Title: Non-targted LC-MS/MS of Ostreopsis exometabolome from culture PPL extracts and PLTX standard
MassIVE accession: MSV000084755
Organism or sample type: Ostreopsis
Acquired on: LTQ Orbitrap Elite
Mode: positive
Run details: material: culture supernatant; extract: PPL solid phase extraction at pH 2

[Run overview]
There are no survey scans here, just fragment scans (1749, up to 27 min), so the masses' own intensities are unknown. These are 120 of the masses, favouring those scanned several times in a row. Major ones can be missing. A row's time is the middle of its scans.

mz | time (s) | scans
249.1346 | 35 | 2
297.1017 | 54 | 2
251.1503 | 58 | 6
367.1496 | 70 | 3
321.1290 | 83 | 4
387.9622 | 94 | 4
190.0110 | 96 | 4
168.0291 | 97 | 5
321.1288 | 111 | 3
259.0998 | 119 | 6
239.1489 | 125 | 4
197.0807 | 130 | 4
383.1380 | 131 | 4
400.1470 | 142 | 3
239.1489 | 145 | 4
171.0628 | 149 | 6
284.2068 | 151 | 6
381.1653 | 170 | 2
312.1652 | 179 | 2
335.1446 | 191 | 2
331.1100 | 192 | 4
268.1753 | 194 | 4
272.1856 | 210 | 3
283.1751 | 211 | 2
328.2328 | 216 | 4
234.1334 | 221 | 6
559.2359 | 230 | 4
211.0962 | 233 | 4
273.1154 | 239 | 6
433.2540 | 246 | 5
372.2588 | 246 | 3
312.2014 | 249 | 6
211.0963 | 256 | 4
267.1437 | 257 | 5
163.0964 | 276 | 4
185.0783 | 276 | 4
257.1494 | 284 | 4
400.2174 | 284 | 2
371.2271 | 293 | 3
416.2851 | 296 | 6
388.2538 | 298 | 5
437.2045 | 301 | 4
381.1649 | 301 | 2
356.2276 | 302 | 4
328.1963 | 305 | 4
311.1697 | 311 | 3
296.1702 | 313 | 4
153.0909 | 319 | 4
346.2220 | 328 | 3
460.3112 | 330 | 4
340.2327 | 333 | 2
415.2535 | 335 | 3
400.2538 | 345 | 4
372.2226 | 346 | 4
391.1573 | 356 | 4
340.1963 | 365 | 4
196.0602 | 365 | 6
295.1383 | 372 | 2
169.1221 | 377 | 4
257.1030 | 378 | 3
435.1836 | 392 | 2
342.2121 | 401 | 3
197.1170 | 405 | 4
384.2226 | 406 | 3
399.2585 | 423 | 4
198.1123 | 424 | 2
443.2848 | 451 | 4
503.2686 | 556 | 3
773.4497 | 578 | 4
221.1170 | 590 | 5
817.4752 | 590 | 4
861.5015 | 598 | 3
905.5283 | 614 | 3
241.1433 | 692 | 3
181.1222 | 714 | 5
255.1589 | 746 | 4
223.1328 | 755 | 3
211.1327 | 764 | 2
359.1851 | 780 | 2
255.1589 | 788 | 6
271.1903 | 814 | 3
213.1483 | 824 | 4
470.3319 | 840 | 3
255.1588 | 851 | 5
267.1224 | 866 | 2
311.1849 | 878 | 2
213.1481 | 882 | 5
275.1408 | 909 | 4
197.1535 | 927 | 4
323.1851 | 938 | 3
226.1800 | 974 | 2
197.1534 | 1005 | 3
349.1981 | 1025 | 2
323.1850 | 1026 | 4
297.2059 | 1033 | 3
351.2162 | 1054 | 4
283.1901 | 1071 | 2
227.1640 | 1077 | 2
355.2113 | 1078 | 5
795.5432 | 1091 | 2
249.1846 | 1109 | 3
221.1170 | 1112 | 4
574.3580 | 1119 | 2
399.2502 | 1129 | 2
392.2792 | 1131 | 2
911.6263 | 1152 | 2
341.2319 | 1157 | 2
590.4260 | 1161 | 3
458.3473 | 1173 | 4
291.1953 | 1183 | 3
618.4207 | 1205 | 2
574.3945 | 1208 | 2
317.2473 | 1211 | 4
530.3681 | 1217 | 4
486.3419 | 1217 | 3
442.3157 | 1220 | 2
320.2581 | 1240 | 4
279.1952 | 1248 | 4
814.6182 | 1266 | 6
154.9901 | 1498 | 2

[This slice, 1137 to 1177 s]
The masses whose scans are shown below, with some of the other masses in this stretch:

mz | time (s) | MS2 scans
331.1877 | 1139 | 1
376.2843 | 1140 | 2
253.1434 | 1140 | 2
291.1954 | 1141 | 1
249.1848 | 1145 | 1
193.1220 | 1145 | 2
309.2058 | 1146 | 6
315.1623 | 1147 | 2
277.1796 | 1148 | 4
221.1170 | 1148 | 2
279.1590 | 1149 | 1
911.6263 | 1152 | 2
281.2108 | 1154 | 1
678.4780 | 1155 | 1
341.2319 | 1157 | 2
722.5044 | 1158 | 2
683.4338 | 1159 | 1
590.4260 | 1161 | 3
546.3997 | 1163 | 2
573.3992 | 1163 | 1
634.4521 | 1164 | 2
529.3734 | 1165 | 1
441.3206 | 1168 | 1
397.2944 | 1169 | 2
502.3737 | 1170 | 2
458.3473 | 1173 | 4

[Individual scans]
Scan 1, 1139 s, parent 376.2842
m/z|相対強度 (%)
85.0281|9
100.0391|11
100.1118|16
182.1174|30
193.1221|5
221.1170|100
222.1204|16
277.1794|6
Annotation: The ion is C23H38NO3+.
Peak formulas, by exact mass: 85.0281 C4H5O2+; 100.0391 C4H6NO2+; 100.1118 C6H14N+; 182.1174 C10H16NO2+; 193.1221 C12H17O2+; 221.1170 C13H17O3+; 277.1794 C17H25O3+ loss of C6H13N

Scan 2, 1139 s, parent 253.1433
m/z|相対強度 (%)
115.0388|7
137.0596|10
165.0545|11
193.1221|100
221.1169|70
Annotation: Ion C14H21O4+, likely [M+H]+ of C14H20O4; structure open.
Peak formulas, by exact mass: 115.0388 C5H7O3+; 137.0596 C8H9O2+; 165.0545 C9H9O3+ loss of C5H12O; 193.1221 C12H17O2+ loss of C2H4O2; 221.1169 C13H17O3+ loss of CH4O
Ranked candidates for C14H20O4 [M+H]+: COC(=O)CCC(=O)C1=C(C)C(=O)CCC1(C)C (in silico) 9%; COC(=O)C1(C)CC2C(=O)CC1(C)C(=O)C2(C)C 7%; other 84%

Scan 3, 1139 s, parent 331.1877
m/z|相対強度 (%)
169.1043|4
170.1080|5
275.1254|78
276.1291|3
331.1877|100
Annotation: Ion formula probably C18H28NaO4+.
Peak formulas, by exact mass: 275.1254 C14H20NaO4+ loss of C4H8; 331.1877 C18H28NaO4+ (precursor)

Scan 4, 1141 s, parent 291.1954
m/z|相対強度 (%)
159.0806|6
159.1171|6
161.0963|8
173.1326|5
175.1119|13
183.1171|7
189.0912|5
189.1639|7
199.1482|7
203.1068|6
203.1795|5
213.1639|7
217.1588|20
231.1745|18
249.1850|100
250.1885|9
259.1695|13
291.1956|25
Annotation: Ion C18H27O3+, likely [M+H]+ of C18H26O3; structure open.
Peak formulas, by exact mass: 159.0806 C11H11O+; 159.1171 C12H15+; 161.0963 C11H13O+; 173.1326 C13H17+; 175.1119 C12H15O+; 189.0912 C12H13O2+; 189.1639 C14H21+; 199.1482 C15H19+ loss of C3H8O3; 203.1068 C13H15O2+ loss of C5H12O; 203.1795 C15H23+ loss of C3H4O3; 213.1639 C16H21+ loss of C2H6O3; 217.1588 C15H21O+ loss of C3H6O2; 231.1745 C16H23O+ loss of C2H4O2; 249.1850 C16H25O2+ loss of C2H2O; 259.1695 C17H23O2+ loss of CH4O; 291.1956 C18H27O3+ (precursor)

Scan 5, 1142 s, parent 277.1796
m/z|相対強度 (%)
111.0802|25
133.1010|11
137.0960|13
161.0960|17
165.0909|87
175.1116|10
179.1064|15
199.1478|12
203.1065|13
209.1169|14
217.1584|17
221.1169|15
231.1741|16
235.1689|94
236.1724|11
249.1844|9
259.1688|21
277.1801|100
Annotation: The ion is C17H25O3+.
Peak formulas, by exact mass: 111.0802 C7H11O+; 133.1010 C10H13+; 137.0960 C9H13O+; 161.0960 C11H13O+; 165.0909 C10H13O2+; 175.1116 C12H15O+; 179.1064 C11H15O2+ loss of C6H10O; 199.1478 C15H19+ loss of C2H6O3; 203.1065 C13H15O2+ loss of C4H10O; 209.1169 C12H17O3+ loss of C5H8; 217.1584 C15H21O+ loss of C2H4O2; 221.1169 C13H17O3+ loss of C4H8; 231.1741 C16H23O+ loss of CH2O2; 235.1689 C15H23O2+ loss of C2H2O; 249.1844 C16H25O2+ loss of CO; 259.1688 C17H23O2+ loss of H2O; 277.1801 C17H25O3+ (precursor)

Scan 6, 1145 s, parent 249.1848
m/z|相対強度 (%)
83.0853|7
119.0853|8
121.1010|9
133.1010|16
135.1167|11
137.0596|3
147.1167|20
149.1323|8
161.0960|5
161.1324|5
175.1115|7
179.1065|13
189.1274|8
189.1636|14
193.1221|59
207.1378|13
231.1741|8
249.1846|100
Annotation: The ion is C16H25O2+.
Peak formulas, by exact mass: 83.0853 C6H11+; 119.0853 C9H11+; 121.1010 C9H13+; 133.1010 C10H13+; 135.1167 C10H15+; 137.0596 C8H9O2+; 147.1167 C11H15+; 149.1323 C11H17+; 161.0960 C11H13O+ loss of C5H12O; 161.1324 C12H17+ loss of C4H8O2; 175.1115 C12H15O+ loss of C4H10O; 179.1065 C11H15O2+ loss of C5H10; 189.1274 C13H17O+ loss of C3H8O; 189.1636 C14H21+ loss of C2H4O2; 193.1221 C12H17O2+ loss of C4H8; 207.1378 C13H19O2+ loss of C3H6; 231.1741 C16H23O+ loss of H2O; 249.1846 C16H25O2+ (precursor)

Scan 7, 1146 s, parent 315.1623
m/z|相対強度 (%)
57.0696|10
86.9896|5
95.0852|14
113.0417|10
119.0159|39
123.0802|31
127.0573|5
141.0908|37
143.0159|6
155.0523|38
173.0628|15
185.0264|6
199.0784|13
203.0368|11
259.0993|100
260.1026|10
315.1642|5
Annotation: Ion formula probably C16H27O4S+.
Peak formulas, by exact mass: 57.0696 C4H9+; 86.9896 C3H3OS+; 95.0852 C7H11+; 113.0417 C6H9S+; 119.0159 C4H7O2S+; 123.0802 C8H11O+; 127.0573 C7H11S+; 141.0908 C8H13O2+; 143.0159 C6H7O2S+; 155.0523 C8H11OS+; 173.0628 C8H13O2S+; 185.0264 C8H9O3S+; 199.0784 C10H15O2S+; 203.0368 C8H11O4S+; 259.0993 C12H19O4S+ loss of C4H8; 315.1642 C16H27O4S+ (precursor)

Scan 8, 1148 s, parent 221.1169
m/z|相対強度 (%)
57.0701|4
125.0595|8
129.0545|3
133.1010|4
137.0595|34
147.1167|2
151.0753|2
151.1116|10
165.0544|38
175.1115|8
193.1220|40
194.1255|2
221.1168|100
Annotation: The ion is C13H17O3+.
Peak formulas, by exact mass: 57.0701 C4H9+; 125.0595 C7H9O2+ loss of C6H8O; 129.0545 C6H9O3+ loss of C7H8; 133.1010 C10H13+ loss of C3H4O3; 137.0595 C8H9O2+ loss of C5H8O; 147.1167 C11H15+ loss of C2H2O3; 151.0753 C9H11O2+ loss of C4H6O; 151.1116 C10H15O+ loss of C3H2O2; 165.0544 C9H9O3+ loss of C4H8; 175.1115 C12H15O+ loss of CH2O2; 193.1220 C12H17O2+ loss of CO; 221.1168 C13H17O3+ (precursor)

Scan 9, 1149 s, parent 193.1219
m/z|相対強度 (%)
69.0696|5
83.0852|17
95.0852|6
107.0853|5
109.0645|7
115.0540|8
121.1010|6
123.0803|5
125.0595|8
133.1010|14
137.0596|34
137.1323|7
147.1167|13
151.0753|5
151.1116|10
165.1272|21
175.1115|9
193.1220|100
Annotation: The ion is C12H17O2+.
Peak formulas, by exact mass: 69.0696 C5H9+; 83.0852 C6H11+; 95.0852 C7H11+ loss of C5H6O2; 107.0853 C8H11+ loss of C4H6O2; 109.0645 C7H9O+ loss of C5H8O; 115.0540 C9H7+; 121.1010 C9H13+ loss of C3H4O2; 123.0803 C8H11O+ loss of C4H6O; 125.0595 C7H9O2+ loss of C5H8; 133.1010 C10H13+ loss of C2H4O2; 137.0596 C8H9O2+ loss of C4H8; 137.1323 C10H17+ loss of C2O2; 147.1167 C11H15+ loss of CH2O2; 151.0753 C9H11O2+ loss of C3H6; 151.1116 C10H15O+ loss of C2H2O; 165.1272 C11H17O+ loss of CO; 175.1115 C12H15O+ loss of H2O; 193.1220 C12H17O2+ (precursor)

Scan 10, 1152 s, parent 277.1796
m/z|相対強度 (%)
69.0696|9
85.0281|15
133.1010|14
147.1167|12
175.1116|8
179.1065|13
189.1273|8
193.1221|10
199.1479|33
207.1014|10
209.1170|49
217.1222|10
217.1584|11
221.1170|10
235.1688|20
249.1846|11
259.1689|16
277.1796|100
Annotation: The ion is C17H25O3+.
Peak formulas, by exact mass: 69.0696 C5H9+; 85.0281 C4H5O2+; 133.1010 C10H13+; 147.1167 C11H15+; 175.1116 C12H15O+; 179.1065 C11H15O2+ loss of C6H10O; 189.1273 C13H17O+ loss of C4H8O2; 193.1221 C12H17O2+ loss of C5H8O; 199.1479 C15H19+ loss of C2H6O3; 207.1014 C12H15O3+ loss of C5H10; 209.1170 C12H17O3+ loss of C5H8; 217.1222 C14H17O2+ loss of C3H8O; 217.1584 C15H21O+ loss of C2H4O2; 221.1170 C13H17O3+ loss of C4H8; 235.1688 C15H23O2+ loss of C2H2O; 249.1846 C16H25O2+ loss of CO; 259.1689 C17H23O2+ loss of H2O; 277.1796 C17H25O3+ (precursor)

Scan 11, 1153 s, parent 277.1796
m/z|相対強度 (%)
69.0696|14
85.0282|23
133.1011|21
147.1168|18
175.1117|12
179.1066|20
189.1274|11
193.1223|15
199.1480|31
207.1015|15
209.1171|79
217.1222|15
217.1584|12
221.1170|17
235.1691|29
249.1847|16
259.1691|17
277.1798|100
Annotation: The ion is C17H25O3+.
Peak formulas, by exact mass: 69.0696 C5H9+; 85.0282 C4H5O2+; 133.1011 C10H13+; 147.1168 C11H15+; 175.1117 C12H15O+; 179.1066 C11H15O2+ loss of C6H10O; 189.1274 C13H17O+ loss of C4H8O2; 193.1223 C12H17O2+ loss of C5H8O; 199.1480 C15H19+ loss of C2H6O3; 207.1015 C12H15O3+ loss of C5H10; 209.1171 C12H17O3+ loss of C5H8; 217.1222 C14H17O2+ loss of C3H8O; 217.1584 C15H21O+ loss of C2H4O2; 221.1170 C13H17O3+ loss of C4H8; 235.1691 C15H23O2+ loss of C2H2O; 249.1847 C16H25O2+ loss of CO; 259.1691 C17H23O2+ loss of H2O; 277.1798 C17H25O3+ (precursor)

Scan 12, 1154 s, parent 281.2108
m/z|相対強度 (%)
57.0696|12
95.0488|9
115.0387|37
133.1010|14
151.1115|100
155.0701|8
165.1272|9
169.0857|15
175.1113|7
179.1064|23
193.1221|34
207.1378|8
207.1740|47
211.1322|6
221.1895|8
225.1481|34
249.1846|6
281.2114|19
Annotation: The ion is C17H29O3+.
Peak formulas, by exact mass: 57.0696 C4H9+; 95.0488 C6H7O+; 115.0387 C5H7O3+; 133.1010 C10H13+; 151.1115 C10H15O+; 155.0701 C8H11O3+; 165.1272 C11H17O+; 169.0857 C9H13O3+; 179.1064 C11H15O2+; 193.1221 C12H17O2+ loss of C5H12O; 207.1378 C13H19O2+ loss of C4H10O; 207.1740 C14H23O+ loss of C3H6O2; 211.1322 C12H19O3+ loss of C5H10; 221.1895 C15H25O+ loss of C2H4O2; 225.1481 C13H21O3+ loss of C4H8; 249.1846 C16H25O2+ loss of CH4O; 281.2114 C17H29O3+ (precursor)

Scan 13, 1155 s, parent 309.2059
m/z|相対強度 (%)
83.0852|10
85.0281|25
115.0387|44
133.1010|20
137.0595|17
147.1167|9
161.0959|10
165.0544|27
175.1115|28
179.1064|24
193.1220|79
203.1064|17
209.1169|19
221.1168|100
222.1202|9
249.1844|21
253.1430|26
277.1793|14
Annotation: The ion is C18H29O4+.
Peak formulas, by exact mass: 83.0852 C6H11+; 85.0281 C4H5O2+; 115.0387 C5H7O3+; 133.1010 C10H13+; 137.0595 C8H9O2+; 147.1167 C11H15+; 161.0959 C11H13O+; 165.0544 C9H9O3+; 175.1115 C12H15O+; 179.1064 C11H15O2+; 193.1220 C12H17O2+; 209.1169 C12H17O3+; 221.1168 C13H17O3+ loss of C5H12O; 249.1844 C16H25O2+ loss of C2H4O2; 253.1430 C14H21O4+ loss of C4H8; 277.1793 C17H25O3+ loss of CH4O

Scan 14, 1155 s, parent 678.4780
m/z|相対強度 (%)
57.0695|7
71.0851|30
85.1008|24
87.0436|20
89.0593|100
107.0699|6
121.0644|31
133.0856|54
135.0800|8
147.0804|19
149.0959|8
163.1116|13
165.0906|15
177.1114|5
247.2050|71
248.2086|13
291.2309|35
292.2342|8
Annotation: Ion C35H68NO11+, likely [M+NH4]+ of C35H64O11; structure open.
Peak formulas, by exact mass: 57.0695 C4H9+; 71.0851 C5H11+; 85.1008 C6H13+; 87.0436 C4H7O2+; 89.0593 C4H9O2+; 107.0699 C4H11O3+; 121.0644 C8H9O+; 133.0856 C6H13O3+; 135.0800 C9H11O+; 147.0804 C10H11O+; 149.0959 C10H13O+; 163.1116 C11H15O+; 165.0906 C10H13O2+; 177.1114 C8H17O4+; 247.2050 C17H27O+; 291.2309 C19H31O2+
Ranked candidates for C35H64O11 [M+NH4]+: CCCCCCCCCc1ccc(OCCOCCOCCOCCOCCOCCOCCOCCOCCOCCO)cc1 29%; CCCCCCC(C)(C)c1ccc(OCCOCCOCCOCCOCCOCCOCCOCCOCCOCCO)cc1 14%; CC(C)C(C)CC(C)(C)c1ccc(OCCOCCOCCOCCOCCOCCOCCOCCOCCOCCO)cc1 6%; CC(C)CCCCCCc1ccc(OCCOCCOCCOCCOCCOCCOCCOCCOCCOCCO)cc1 3%; other 48%

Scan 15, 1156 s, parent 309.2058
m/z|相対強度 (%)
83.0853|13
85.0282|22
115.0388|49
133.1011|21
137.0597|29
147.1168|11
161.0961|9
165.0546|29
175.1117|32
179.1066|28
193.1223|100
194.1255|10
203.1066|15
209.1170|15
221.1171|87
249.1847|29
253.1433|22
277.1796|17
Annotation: The ion is C18H29O4+.
Peak formulas, by exact mass: 83.0853 C6H11+; 85.0282 C4H5O2+; 115.0388 C5H7O3+; 133.1011 C10H13+; 137.0597 C8H9O2+; 147.1168 C11H15+; 161.0961 C11H13O+; 165.0546 C9H9O3+; 175.1117 C12H15O+; 179.1066 C11H15O2+; 193.1223 C12H17O2+; 209.1170 C12H17O3+; 221.1171 C13H17O3+ loss of C5H12O; 249.1847 C16H25O2+ loss of C2H4O2; 253.1433 C14H21O4+ loss of C4H8; 277.1796 C17H25O3+ loss of CH4O

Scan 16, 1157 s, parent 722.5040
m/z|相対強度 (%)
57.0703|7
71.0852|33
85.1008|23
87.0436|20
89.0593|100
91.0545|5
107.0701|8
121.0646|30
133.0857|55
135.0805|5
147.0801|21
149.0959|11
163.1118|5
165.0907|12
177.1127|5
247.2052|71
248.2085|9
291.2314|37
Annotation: [M+NH4]+ of C37H68O12; a weak lead is CCCCCCCCCc1ccc(OCCOCCOCCOCCOCCOCCOCCOCCOCCOCCOCCO)cc1 or something close to it.
Peak formulas, by exact mass: 57.0703 C4H9+; 71.0852 C5H11+; 85.1008 C6H13+; 87.0436 C4H7O2+; 89.0593 C4H9O2+; 91.0545 C7H7+; 107.0701 C4H11O3+; 121.0646 C8H9O+; 133.0857 C6H13O3+; 135.0805 C9H11O+; 147.0801 C10H11O+; 149.0959 C10H13O+; 163.1118 C11H15O+; 165.0907 C10H13O2+; 177.1127 C8H17O4+; 247.2052 C17H27O+; 291.2314 C19H31O2+
Ranked candidates for C37H68O12 [M+NH4]+: CCCCCCCCCc1ccc(OCCOCCOCCOCCOCCOCCOCCOCCOCCOCCOCCO)cc1 37%; CCCCCCC(C)(C)c1ccc(OCCOCCOCCOCCOCCOCCOCCOCCOCCOCCOCCO)cc1 11%; CCC(C)CCC(CC)c1ccc(OCCOCCOCCOCCOCCOCCOCCOCCOCCOCCOCCO)cc1 6%; other 46%

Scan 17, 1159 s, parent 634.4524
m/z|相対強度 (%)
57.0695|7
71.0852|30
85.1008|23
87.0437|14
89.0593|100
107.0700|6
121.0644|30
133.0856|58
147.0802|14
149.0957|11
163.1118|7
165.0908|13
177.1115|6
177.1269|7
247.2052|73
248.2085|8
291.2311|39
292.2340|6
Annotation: Putatively Nonoxynol-9 (C33H60O10, [M+NH4]+): CCCCCCCCCc1ccc(OCCOCCOCCOCCOCCOCCOCCOCCOCCO)cc1.
Peak formulas, by exact mass: 57.0695 C4H9+ (piece *CCCC); 71.0852 C5H11+ (piece *CCCCC); 85.1008 C6H13+ (piece *CCCCCC); 87.0437 C4H7O2+; 89.0593 C4H9O2+ (piece *CCOCCO); 107.0700 C4H11O3+ (piece *OCCOCCO); 121.0644 C8H9O+; 133.0856 C6H13O3+ (piece *CCOCCOCCO); 147.0802 C10H11O+; 149.0957 C10H13O+; 163.1118 C11H15O+; 165.0908 C10H13O2+; 177.1115 C8H17O4+ (piece *CCOCCOCCOCCO); 247.2052 C17H27O+ (piece *CCOc1ccc(CCCCCCCCC)cc1); 291.2311 C19H31O2+ (piece *CCOCCOc1ccc(CCCCCCCCC)cc1)

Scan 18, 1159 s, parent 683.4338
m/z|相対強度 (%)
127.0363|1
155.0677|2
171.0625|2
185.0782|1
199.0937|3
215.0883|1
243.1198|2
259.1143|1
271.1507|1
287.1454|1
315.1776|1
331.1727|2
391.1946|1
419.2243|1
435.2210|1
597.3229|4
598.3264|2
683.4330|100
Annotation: Elutes with scan 14, and together they fit one molecule, C35H64O11, as [M+NH4]+ there and [M+Na]+ here. [M+Na]+ of C35H64O11; a weak lead is CC(C)CCCCCCc1ccc(OCCOCCOCCOCCOCCOCCOCCOCCOCCOCCO)cc1 or something close to it. This ion alone may not settle the call.
Peak formulas, by exact mass: 127.0363 C4H8NaO3+; 155.0677 C6H12NaO3+; 171.0625 C6H12NaO4+; 185.0782 C7H14NaO4+; 199.0937 C8H16NaO4+; 215.0883 C8H16NaO5+; 243.1198 C10H20NaO5+; 259.1143 C10H20NaO6+; 271.1507 C12H24NaO5+; 287.1454 C12H24NaO6+; 315.1776 C14H28NaO6+; 331.1727 C14H28NaO7+; 391.1946 C18H31O9+; 419.2243 C18H36NaO9+; 435.2210 C20H35O10+; 597.3229 C29H50NaO11+ loss of C6H14; 683.4330 C35H64NaO11+ (precursor)

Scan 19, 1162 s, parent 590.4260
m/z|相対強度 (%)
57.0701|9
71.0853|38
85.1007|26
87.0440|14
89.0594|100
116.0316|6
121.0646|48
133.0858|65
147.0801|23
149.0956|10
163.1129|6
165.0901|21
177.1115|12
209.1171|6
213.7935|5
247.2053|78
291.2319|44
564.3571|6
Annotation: [M+NH4]+ of C31H56O9; a weak lead is CCCCCCCCCc1ccc(OCCOCCOCCOCCOCCOCCOCCOCCO)cc1 or something close to it.
Peak formulas, by exact mass: 57.0701 C4H9+; 71.0853 C5H11+; 85.1007 C6H13+; 87.0440 C4H7O2+; 121.0646 C8H9O+; 147.0801 C10H11O+; 149.0956 C10H13O+; 165.0901 C10H13O2+; 209.1171 C12H17O3+; 247.2053 C17H27O+; 291.2319 C19H31O2+
Ranked candidates for C31H56O9 [M+NH4]+: CCCCCCCCCc1ccc(OCCOCCOCCOCCOCCOCCOCCOCCO)cc1 30%; CCCCCCC(C)(C)c1ccc(OCCOCCOCCOCCOCCOCCOCCOCCO)cc1 20%; other 50%

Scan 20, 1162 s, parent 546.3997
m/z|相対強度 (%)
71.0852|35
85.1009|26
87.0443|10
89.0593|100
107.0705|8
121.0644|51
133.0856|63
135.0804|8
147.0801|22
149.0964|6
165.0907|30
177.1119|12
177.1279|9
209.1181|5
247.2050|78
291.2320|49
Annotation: Ion C29H56NO8+, likely [M+NH4]+ of C29H52O8; structure open. Likely class: Phenol ethers.
Peak formulas, by exact mass: 71.0852 C5H11+; 85.1009 C6H13+; 87.0443 C4H7O2+; 107.0705 C4H11O3+; 121.0644 C8H9O+; 135.0804 C9H11O+; 147.0801 C10H11O+; 149.0964 C10H13O+; 165.0907 C10H13O2+; 177.1279 C12H17O+; 247.2050 C17H27O+; 291.2320 C19H31O2+
Ranked candidates for C29H52O8 [M+NH4]+: CCCCCCCCCc1ccc(OCCOCCOCCOCCOCCOCCOCCO)cc1 49%; CCCCCCC(C)(C)c1ccc(OCCOCCOCCOCCOCCOCCOCCO)cc1 6%; CCC(C)CCC(CC)c1ccc(OCCOCCOCCOCCOCCOCCOCCO)cc1 5%; CC(C)CCCCCCc1ccc(OCCOCCOCCOCCOCCOCCOCCO)cc1 3%; other 37%

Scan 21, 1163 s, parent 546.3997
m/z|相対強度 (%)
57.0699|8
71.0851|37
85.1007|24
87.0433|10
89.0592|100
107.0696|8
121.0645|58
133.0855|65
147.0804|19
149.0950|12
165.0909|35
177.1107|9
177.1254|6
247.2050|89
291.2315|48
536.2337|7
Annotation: Ion C29H56NO8+, likely [M+NH4]+ of C29H52O8; structure open.
Peak formulas, by exact mass: 57.0699 C4H9+; 71.0851 C5H11+; 85.1007 C6H13+; 87.0433 C4H7O2+; 107.0696 C4H11O3+; 121.0645 C8H9O+; 147.0804 C10H11O+; 149.0950 C10H13O+; 165.0909 C10H13O2+; 247.2050 C17H27O+; 291.2315 C19H31O2+
Ranked candidates for C29H52O8 [M+NH4]+: CCCCCCCCCc1ccc(OCCOCCOCCOCCOCCOCCOCCO)cc1 49%; CCCCCCC(C)(C)c1ccc(OCCOCCOCCOCCOCCOCCOCCO)cc1 6%; CCC(C)CCC(CC)c1ccc(OCCOCCOCCOCCOCCOCCOCCO)cc1 5%; CC(C)CCCCCCc1ccc(OCCOCCOCCOCCOCCOCCOCCO)cc1 3%; other 37%

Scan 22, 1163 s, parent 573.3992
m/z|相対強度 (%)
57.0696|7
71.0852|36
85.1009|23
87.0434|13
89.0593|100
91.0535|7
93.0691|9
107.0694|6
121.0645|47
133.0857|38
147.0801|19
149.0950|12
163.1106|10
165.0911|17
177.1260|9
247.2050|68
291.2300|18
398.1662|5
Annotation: Comes out with scan 19, and the two masses fit one molecule, C31H56O9, as [M+NH4]+ there and [M+H]+ here. [M+H]+ of C31H56O9; a weak lead is CCCCCCCCCc1ccc(OCCOCCOCCOCCOCCOCCOCCOCCO)cc1 or something close to it. Likely class: Phenol ethers.
Peak formulas, by exact mass: 57.0696 C4H9+; 71.0852 C5H11+; 85.1009 C6H13+; 87.0434 C4H7O2+; 91.0535 C7H7+; 93.0691 C7H9+; 107.0694 C4H11O3+; 121.0645 C8H9O+; 147.0801 C10H11O+; 149.0950 C10H13O+; 163.1106 C11H15O+; 165.0911 C10H13O2+; 177.1260 C12H17O+; 247.2050 C17H27O+
Ranked candidates for C31H56O9 [M+H]+: CCCCCCCCCc1ccc(OCCOCCOCCOCCOCCOCCOCCOCCO)cc1 24%; CCCCCCC(C)(C)c1ccc(OCCOCCOCCOCCOCCOCCOCCOCCO)cc1 6%; CCC(C)CCC(CC)c1ccc(OCCOCCOCCOCCOCCOCCOCCOCCO)cc1 3%; other 67%

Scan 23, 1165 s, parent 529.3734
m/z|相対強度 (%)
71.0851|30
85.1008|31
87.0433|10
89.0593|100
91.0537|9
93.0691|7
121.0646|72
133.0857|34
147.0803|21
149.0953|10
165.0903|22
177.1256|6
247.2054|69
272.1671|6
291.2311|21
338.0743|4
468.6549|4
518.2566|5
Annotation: Comes out with scan 20, and together they fit one molecule, C29H52O8, as [M+NH4]+ there and [M+H]+ here. [M+H]+ of C29H52O8; a weak lead is CCCCCCCCCc1ccc(OCCOCCOCCOCCOCCOCCOCCO)cc1 or something close to it. Likely class: Phenol ethers.
Peak formulas, by exact mass: 71.0851 C5H11+; 85.1008 C6H13+; 87.0433 C4H7O2+; 91.0537 C7H7+; 93.0691 C7H9+; 121.0646 C8H9O+; 147.0803 C10H11O+; 149.0953 C10H13O+; 165.0903 C10H13O2+; 247.2054 C17H27O+; 291.2311 C19H31O2+
Ranked candidates for C29H52O8 [M+H]+: CCCCCCCCCc1ccc(OCCOCCOCCOCCOCCOCCOCCO)cc1 43%; CCCCCCC(C)(C)c1ccc(OCCOCCOCCOCCOCCOCCOCCO)cc1 5%; CCCCCCCCCc1ccccc1OCCOCCOCCOCCOCCOCCOCCO 3%; other 49%

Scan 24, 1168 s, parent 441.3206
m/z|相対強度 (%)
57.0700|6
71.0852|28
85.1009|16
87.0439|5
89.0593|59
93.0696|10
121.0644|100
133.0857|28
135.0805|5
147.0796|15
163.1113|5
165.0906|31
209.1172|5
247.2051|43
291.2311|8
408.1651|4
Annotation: [M+H]+ of C25H44O6; a weak lead is CCCCCCCCCc1ccc(OCCOCCOCCOCCOCCO)cc1 or something close to it.
Peak formulas, by exact mass: 57.0700 C4H9+; 71.0852 C5H11+; 85.1009 C6H13+; 87.0439 C4H7O2+; 93.0696 C7H9+; 121.0644 C8H9O+; 135.0805 C9H11O+; 147.0796 C10H11O+; 163.1113 C11H15O+; 165.0906 C10H13O2+; 209.1172 C12H17O3+; 247.2051 C17H27O+; 291.2311 C19H31O2+
Ranked candidates for C25H44O6 [M+H]+: CCCCCCCCCc1ccc(OCCOCCOCCOCCOCCO)cc1 28%; CCCCCCC(C)(C)c1ccc(OCCOCCOCCOCCOCCO)cc1 14%; other 58%

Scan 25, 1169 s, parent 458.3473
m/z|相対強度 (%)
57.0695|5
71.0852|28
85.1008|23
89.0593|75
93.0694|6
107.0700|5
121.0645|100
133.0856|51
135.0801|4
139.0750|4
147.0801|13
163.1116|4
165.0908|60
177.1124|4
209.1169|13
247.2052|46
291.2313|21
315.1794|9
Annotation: Comes out with scan 24, and together they fit one molecule, C25H44O6, as [M+H]+ there and [M+NH4]+ here. [M+NH4]+ of C25H44O6; a weak lead is CCCCCCCCCc1ccc(OCCOCCOCCOCCOCCO)cc1 or something close to it.
Peak formulas, by exact mass: 57.0695 C4H9+; 71.0852 C5H11+; 85.1008 C6H13+; 93.0694 C7H9+; 107.0700 C4H11O3+; 121.0645 C8H9O+; 135.0801 C9H11O+; 139.0750 C8H11O2+; 147.0801 C10H11O+; 163.1116 C11H15O+; 165.0908 C10H13O2+; 209.1169 C12H17O3+; 247.2052 C17H27O+; 315.1794 C16H27O6+
Ranked candidates for C25H44O6 [M+NH4]+: CCCCCCCCCc1ccc(OCCOCCOCCOCCOCCO)cc1 17%; CCCCCCC(C)(C)c1ccc(OCCOCCOCCOCCOCCO)cc1 13%; other 70%

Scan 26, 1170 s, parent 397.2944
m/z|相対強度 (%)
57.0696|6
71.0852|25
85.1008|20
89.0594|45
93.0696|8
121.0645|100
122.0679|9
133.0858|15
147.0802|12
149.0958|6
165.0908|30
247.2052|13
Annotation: Ion C23H41O5+, likely [M+H]+ of C23H40O5; structure open.
Peak formulas, by exact mass: 57.0696 C4H9+; 71.0852 C5H11+; 85.1008 C6H13+; 93.0696 C7H9+; 121.0645 C8H9O+; 147.0802 C10H11O+; 149.0958 C10H13O+; 165.0908 C10H13O2+; 247.2052 C17H27O+
Ranked candidates for C23H40O5 [M+H]+: CCCCCCC(C)(C)c1ccc(OCCOCCOCCOCCO)cc1 17%; nonoxynol 4, CCCCCCCCCc1ccc(OCCOCCOCCOCCO)cc1 15%; other 68%

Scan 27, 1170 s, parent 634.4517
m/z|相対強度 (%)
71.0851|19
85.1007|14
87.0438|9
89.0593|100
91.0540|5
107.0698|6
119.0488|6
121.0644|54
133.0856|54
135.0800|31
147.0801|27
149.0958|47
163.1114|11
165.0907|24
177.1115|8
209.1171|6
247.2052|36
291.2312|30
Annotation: Formula C33H60O10, ion [M+NH4]+. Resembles Nonoxynol-9 (CCCCCCCCCc1ccc(OCCOCCOCCOCCOCCOCCOCCOCCOCCO)cc1) but not peak for peak; possibly an isomer.
Peak formulas, by exact mass: 71.0851 C5H11+; 85.1007 C6H13+; 87.0438 C4H7O2+; 89.0593 C4H9O2+; 91.0540 C7H7+; 107.0698 C4H11O3+; 119.0488 C8H7O+; 121.0644 C8H9O+; 133.0856 C6H13O3+; 135.0800 C9H11O+; 147.0801 C10H11O+; 149.0958 C10H13O+; 163.1114 C11H15O+; 165.0907 C10H13O2+; 177.1115 C8H17O4+; 209.1171 C12H17O3+; 247.2052 C17H27O+; 291.2312 C19H31O2+

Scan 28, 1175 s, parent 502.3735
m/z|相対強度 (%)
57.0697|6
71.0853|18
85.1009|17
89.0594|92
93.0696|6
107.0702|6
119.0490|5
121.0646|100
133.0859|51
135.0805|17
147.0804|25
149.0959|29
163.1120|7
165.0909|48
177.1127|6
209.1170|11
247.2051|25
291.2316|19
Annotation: [M+NH4]+ of C27H48O7; a weak lead is CCCCCCCCCc1ccc(OCCOCCOCCOCCOCCOCCO)cc1 or something close to it.
Peak formulas, by exact mass: 57.0697 C4H9+; 71.0853 C5H11+; 85.1009 C6H13+; 93.0696 C7H9+; 107.0702 C4H11O3+; 119.0490 C8H7O+; 121.0646 C8H9O+; 135.0805 C9H11O+; 147.0804 C10H11O+; 149.0959 C10H13O+; 163.1120 C11H15O+; 165.0909 C10H13O2+; 209.1170 C12H17O3+; 247.2051 C17H27O+
Ranked candidates for C27H48O7 [M+NH4]+: CCCCCCCCCc1ccc(OCCOCCOCCOCCOCCOCCO)cc1 41%; CCCCCCC(C)(C)c1ccc(OCCOCCOCCOCCOCCOCCO)cc1 15%; CCCCCCCCCc1ccccc1OCCOCCOCCOCCOCCOCCO 5%; other 39%

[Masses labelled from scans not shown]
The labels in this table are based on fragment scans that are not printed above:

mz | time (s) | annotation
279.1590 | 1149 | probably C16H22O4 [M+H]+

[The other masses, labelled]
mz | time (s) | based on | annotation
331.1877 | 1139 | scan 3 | tentatively C18H28NaO4+
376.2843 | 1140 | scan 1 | C23H38NO3+
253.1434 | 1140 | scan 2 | probably C14H20O4 [M+H]+
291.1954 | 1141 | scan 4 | probably C18H26O3 [M+H]+
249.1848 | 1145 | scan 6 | C16H25O2+
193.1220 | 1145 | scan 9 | C12H17O2+
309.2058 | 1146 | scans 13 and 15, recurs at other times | C18H29O4+ (perhaps background, or a peak's tail)
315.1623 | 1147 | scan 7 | tentatively C16H27O4S+
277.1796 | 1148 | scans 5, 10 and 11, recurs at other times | C17H25O3+ (perhaps background, or a peak's tail)
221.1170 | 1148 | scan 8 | C13H17O3+
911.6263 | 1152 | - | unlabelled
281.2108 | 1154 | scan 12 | C17H29O3+
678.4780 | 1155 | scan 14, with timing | probably [M+NH4]+ of the molecule that gives 683.4338 (C35H64O11), usually a lab contaminant
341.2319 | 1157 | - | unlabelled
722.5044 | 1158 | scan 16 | tentatively CCCCCCCCCc1ccc(OCCOCCOCCOCCOCCOCCOCCOCCOCCOCCOCCO)cc1 or an isomer, C37H68O12 [M+NH4]+, usually a lab contaminant
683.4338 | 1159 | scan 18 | tentatively CC(C)CCCCCCc1ccc(OCCOCCOCCOCCOCCOCCOCCOCCOCCOCCO)cc1 or an isomer, C35H64O11 [M+Na]+, usually a lab contaminant
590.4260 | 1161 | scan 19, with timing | probably [M+NH4]+ of the molecule that gives 573.3992 (tentatively CCCCCCCCCc1ccc(OCCOCCOCCOCCOCCOCCOCCOCCO)cc1 or an isomer), usually a lab contaminant
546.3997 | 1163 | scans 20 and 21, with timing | probably [M+NH4]+ of the molecule that gives 529.3734 (tentatively CCCCCCCCCc1ccc(OCCOCCOCCOCCOCCOCCOCCO)cc1 or an isomer), usually a lab contaminant
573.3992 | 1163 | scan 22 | tentatively CCCCCCCCCc1ccc(OCCOCCOCCOCCOCCOCCOCCOCCO)cc1 or an isomer, C31H56O9 [M+H]+, usually a lab contaminant
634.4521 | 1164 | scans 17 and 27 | putatively Nonoxynol-9, C33H60O10 [M+NH4]+, usually a lab contaminant
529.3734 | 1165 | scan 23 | tentatively CCCCCCCCCc1ccc(OCCOCCOCCOCCOCCOCCOCCO)cc1 or an isomer, C29H52O8 [M+H]+, usually a lab contaminant
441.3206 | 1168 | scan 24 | tentatively CCCCCCCCCc1ccc(OCCOCCOCCOCCOCCO)cc1 or an isomer, C25H44O6 [M+H]+, usually a lab contaminant
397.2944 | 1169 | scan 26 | probably C23H40O5 [M+H]+
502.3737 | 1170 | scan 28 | tentatively CCCCCCCCCc1ccc(OCCOCCOCCOCCOCCOCCO)cc1 or an isomer, C27H48O7 [M+NH4]+, usually a lab contaminant
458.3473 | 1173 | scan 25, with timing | probably [M+NH4]+ of the molecule that gives 441.3206 (tentatively CCCCCCCCCc1ccc(OCCOCCOCCOCCOCCO)cc1 or an isomer), usually a lab contaminant

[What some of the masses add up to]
- At 1159 s, 2 masses probably come from one molecule, tentatively CC(C)CCCCCCc1ccc(OCCOCCOCCOCCOCCOCCOCCOCCOCCOCCO)cc1 or an isomer (C35H64O11), usually a lab contaminant: 683.4338 [M+Na]+ and 678.4780 [M+NH4]+.
- At 1163 s, 2 masses probably come from one molecule, tentatively CCCCCCCCCc1ccc(OCCOCCOCCOCCOCCOCCOCCOCCO)cc1 or an isomer (C31H56O9), usually a lab contaminant: 573.3992 [M+H]+ and 590.4260 [M+NH4]+.
- At 1165 s, 2 masses probably come from one molecule, tentatively CCCCCCCCCc1ccc(OCCOCCOCCOCCOCCOCCOCCO)cc1 or an isomer (C29H52O8), usually a lab contaminant: 529.3734 [M+H]+ and 546.3997 [M+NH4]+.
- At 1168 s, 2 masses probably come from one molecule, tentatively CCCCCCCCCc1ccc(OCCOCCOCCOCCOCCO)cc1 or an isomer (C25H44O6), usually a lab contaminant: 441.3206 [M+H]+ and 458.3473 [M+NH4]+.